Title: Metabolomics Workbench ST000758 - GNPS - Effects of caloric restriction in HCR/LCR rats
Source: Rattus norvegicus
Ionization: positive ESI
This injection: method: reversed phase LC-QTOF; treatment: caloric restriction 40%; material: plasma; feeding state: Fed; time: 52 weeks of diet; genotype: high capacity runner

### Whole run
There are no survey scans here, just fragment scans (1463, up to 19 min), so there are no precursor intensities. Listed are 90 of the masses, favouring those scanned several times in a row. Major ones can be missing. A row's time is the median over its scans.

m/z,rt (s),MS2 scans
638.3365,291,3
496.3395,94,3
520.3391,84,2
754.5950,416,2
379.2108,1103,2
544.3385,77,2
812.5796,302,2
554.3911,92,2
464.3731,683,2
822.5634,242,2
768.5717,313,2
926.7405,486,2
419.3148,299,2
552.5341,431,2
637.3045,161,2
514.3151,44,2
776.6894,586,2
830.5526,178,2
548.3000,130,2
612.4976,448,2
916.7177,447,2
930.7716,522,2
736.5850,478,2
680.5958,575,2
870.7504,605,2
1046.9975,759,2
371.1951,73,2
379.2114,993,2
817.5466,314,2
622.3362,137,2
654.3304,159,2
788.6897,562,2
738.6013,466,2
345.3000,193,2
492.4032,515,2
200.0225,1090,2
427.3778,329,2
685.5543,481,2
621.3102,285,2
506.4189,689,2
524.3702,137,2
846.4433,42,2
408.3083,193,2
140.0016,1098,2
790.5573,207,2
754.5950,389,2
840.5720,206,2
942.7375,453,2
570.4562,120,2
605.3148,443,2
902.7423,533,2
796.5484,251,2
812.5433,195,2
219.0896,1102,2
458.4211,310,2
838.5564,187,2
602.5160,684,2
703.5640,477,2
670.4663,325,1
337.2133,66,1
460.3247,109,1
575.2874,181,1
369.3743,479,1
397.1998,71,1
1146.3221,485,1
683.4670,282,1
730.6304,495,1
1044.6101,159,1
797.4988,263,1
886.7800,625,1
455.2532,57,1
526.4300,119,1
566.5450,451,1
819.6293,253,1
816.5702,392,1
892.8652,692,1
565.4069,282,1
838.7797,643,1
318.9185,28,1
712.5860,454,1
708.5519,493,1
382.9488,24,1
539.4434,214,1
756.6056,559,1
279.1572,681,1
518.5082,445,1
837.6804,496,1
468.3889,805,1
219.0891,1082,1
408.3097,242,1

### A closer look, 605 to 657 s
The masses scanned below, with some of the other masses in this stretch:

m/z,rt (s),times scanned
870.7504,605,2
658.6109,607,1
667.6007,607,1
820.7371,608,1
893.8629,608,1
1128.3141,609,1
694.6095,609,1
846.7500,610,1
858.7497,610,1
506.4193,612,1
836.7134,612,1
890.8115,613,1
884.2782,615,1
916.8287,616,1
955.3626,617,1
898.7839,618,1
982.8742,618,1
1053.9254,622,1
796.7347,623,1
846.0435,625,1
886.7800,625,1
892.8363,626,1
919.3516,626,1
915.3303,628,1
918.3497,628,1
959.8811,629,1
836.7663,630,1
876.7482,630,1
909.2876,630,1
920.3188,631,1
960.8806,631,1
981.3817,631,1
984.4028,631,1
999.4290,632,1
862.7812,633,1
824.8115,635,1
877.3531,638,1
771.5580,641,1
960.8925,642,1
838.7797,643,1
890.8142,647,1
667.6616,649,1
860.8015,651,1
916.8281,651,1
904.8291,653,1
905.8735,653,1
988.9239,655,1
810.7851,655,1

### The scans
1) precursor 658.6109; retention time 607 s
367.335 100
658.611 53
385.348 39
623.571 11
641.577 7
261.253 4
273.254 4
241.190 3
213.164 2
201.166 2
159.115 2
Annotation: Tentative composition C43H80NO3+. Another ion of the same compound would help confirm this.

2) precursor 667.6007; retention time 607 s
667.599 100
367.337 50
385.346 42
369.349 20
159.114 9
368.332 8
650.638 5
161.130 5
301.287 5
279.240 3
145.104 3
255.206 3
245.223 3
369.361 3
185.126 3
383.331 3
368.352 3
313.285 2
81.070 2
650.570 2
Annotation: Tentatively the lipid CE 18:1;O (C45H78O3, [M+H]+). This scan alone may not settle the call.
Peak assignments: 301.287: C22H37+; 367.337: C27H43+; 369.349: C27H45+; 383.331: C27H43O+; 385.346: C27H45O+; 667.599: C45H79O3+ (precursor)

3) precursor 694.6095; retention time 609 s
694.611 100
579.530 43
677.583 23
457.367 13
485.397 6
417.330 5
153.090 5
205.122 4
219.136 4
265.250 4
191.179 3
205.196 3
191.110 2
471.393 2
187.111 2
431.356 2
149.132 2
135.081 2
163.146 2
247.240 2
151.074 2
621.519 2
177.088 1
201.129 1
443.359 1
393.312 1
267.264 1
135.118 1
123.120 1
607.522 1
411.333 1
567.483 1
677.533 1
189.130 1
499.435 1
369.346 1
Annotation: Mass differences fit NH3 to 677.583. Candidate ion formulas, none certain: C41H80N3O5+ 0.16.

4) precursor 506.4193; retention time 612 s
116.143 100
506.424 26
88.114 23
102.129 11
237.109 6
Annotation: Low-mass fragments fit 116.143 C7H18N+, 102.129 C6H16N+.

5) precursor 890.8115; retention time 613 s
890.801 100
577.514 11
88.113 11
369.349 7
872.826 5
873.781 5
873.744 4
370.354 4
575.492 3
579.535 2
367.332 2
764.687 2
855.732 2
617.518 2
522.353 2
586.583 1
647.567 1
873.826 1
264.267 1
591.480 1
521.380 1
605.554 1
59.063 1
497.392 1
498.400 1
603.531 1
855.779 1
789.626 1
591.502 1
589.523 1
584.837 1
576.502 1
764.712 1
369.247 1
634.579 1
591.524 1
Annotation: Tentative composition C56H108NO6+.

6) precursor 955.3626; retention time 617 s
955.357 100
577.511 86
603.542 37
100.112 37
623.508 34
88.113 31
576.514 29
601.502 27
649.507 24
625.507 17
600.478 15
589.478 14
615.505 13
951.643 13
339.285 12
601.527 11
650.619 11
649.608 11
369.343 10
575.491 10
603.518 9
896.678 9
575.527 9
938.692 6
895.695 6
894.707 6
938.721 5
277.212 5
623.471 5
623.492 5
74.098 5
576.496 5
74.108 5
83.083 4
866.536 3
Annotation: Low-mass fragments fit 100.112 C6H14N+, 88.113 C5H14N+.

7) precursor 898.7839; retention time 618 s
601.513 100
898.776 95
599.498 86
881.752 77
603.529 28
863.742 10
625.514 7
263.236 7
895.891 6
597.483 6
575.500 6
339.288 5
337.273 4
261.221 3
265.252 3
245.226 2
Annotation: The ion is best explained as C57H104NO6+.
Peak assignments: 263.236: C18H31O+; 337.273: C21H37O3+; 339.288: C21H39O3+; 575.500: C37H67O4+; 597.483: C39H65O4+; 863.742: C57H99O5+; 898.776: C57H104NO6+ (precursor)

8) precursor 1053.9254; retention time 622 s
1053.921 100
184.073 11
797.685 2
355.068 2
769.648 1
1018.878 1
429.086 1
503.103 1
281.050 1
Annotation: Ion C63H126N2O7P+, likely [M+H]+ of C63H125N2O7P; structure open.
Chance of each structure for C63H125N2O7P [M+H]+: CCCCCCCCCCCCCC=CC(OC(=O)CCCCCCCCCCCCCCC)C(COP(=O)([O-])OCC[N+](C)(C)C)NC(=O)CCCCCCCCCCCCCCCCCCCCCCC 10%; CCCCCCCCCCCC=CC(OC(=O)CCCCCCCCCCCCCCC)C(COP(=O)([O-])OCC[N+](C)(C)C)NC(=O)CCCCCCCCCCCCCCCCCCCCCCCCC 4%; other 86%
Peak assignments: 184.073: C5H15NO4P+; 769.648: C46H90O6P+; 1053.921: C63H126N2O7P+ (precursor)

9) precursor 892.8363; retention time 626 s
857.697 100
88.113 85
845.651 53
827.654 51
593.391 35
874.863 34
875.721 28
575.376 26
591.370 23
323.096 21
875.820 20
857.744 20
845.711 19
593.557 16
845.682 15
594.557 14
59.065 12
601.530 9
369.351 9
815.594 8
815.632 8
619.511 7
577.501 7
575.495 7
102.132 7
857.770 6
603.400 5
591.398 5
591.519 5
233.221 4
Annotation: Tentative composition C56H110NO6+. This scan alone may not settle the call.

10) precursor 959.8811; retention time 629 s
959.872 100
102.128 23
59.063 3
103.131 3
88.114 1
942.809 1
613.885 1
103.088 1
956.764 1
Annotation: Tentative composition C61H116NO6+. What was isolated is the M+1 isotope of that ion.

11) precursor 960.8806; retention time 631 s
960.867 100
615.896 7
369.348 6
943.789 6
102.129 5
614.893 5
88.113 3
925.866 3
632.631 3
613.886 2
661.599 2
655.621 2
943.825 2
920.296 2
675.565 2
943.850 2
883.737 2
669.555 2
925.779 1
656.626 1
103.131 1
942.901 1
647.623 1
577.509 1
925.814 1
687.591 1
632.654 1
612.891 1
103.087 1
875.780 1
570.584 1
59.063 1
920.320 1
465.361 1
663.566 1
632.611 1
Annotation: Tentative composition C61H116NO6+. What was isolated is the M+2 isotope of that ion.

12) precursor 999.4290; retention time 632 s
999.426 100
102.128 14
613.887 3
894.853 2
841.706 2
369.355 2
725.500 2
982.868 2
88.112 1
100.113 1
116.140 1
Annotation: Low-mass fragments fit 102.128 C6H16N+, 100.113 C6H14N+, 88.112 C5H14N+.

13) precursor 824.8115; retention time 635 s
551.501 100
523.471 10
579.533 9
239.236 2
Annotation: Tentative composition C52H106NO5+. Some main peaks are unassigned, so the spectrum may be mixed.

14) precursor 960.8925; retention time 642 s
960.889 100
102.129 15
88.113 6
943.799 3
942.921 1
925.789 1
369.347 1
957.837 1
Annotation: Tentative composition C61H118NO6+. Likely class: Glycerolipids.

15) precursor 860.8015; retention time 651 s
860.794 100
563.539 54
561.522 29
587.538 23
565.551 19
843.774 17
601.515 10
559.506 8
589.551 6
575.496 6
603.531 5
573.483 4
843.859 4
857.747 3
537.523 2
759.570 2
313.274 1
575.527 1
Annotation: Mass differences fit NH3 to 843.774. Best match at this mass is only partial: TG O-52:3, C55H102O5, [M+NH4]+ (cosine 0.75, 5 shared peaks). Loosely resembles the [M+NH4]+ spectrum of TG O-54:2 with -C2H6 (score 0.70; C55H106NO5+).

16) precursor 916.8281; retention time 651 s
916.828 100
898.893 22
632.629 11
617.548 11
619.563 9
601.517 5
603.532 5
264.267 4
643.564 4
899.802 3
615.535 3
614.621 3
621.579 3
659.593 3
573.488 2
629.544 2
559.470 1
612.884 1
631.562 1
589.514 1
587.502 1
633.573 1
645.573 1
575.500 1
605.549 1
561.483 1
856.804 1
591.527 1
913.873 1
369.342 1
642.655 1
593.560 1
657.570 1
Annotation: The ion is C58H110NO6+.
Peak assignments: 264.267: C18H34N+; 559.470: C36H63O4+; 573.488: C37H65O4+; 575.500: C37H67O4+; 587.502: C38H67O4+; 601.517: C39H69O4+; 603.532: C39H71O4+; 614.621: C42H80NO+; 615.535: C40H71O4+; 617.548: C40H73O4+; 619.563: C40H75O4+; 621.579: C40H77O4+; 631.562: C41H75O4+; 632.629: C42H82NO2+; 643.564: C42H75O4+; 659.593: C43H79O4+; 899.802: C58H107O6+; 916.828: C58H110NO6+ (precursor)

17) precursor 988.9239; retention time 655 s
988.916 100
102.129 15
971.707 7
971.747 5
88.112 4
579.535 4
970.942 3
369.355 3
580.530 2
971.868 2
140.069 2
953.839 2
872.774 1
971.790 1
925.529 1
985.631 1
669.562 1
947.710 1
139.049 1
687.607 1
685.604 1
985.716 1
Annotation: Low-mass fragments fit 102.129 C6H16N+, 88.112 C5H14N+.

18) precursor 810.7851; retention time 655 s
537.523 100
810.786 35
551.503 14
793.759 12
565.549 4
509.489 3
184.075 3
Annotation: Tentative composition C51H104NO5+.
Peak assignments: 537.523: C35H69O3+; 793.759: C51H101O5+; 810.786: C51H104NO5+ (precursor)

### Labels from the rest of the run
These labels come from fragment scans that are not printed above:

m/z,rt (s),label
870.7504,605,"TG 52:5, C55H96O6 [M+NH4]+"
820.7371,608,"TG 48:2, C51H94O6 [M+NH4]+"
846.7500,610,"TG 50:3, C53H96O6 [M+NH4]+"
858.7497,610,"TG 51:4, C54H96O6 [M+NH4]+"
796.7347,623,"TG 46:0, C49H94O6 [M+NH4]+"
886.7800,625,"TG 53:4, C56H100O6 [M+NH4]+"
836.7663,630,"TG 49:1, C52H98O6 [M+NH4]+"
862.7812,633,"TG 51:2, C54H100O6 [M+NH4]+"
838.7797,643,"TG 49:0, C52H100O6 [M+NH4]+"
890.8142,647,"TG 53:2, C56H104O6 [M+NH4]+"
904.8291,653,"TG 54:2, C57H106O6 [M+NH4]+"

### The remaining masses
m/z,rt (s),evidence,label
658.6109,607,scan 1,tentatively C43H80NO3+
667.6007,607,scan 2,"tentatively CE 18:1;O, C45H78O3 [M+H]+"
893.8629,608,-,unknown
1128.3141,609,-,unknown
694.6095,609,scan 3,unknown
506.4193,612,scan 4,unknown
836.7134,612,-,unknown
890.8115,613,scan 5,tentatively C56H108NO6+
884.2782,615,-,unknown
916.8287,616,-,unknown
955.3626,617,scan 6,unknown
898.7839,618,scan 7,C57H104NO6+
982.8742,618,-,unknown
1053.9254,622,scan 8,probably C63H125N2O7P [M+H]+
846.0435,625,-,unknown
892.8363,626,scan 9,tentatively C56H110NO6+
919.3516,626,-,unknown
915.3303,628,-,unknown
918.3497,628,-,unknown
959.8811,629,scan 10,perhaps an isotope peak of C61H116NO6+
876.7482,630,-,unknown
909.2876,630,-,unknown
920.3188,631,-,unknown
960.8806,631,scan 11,perhaps an isotope peak of C61H116NO6+
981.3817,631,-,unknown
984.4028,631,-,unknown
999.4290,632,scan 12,unknown
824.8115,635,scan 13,tentatively C52H106NO5+ (the spectrum may be mixed)
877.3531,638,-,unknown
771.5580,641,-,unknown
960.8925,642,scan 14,tentatively C61H118NO6+
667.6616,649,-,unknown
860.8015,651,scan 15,unknown
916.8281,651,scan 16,C58H110NO6+
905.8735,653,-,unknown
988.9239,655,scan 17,unknown
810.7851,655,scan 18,tentatively C51H104NO5+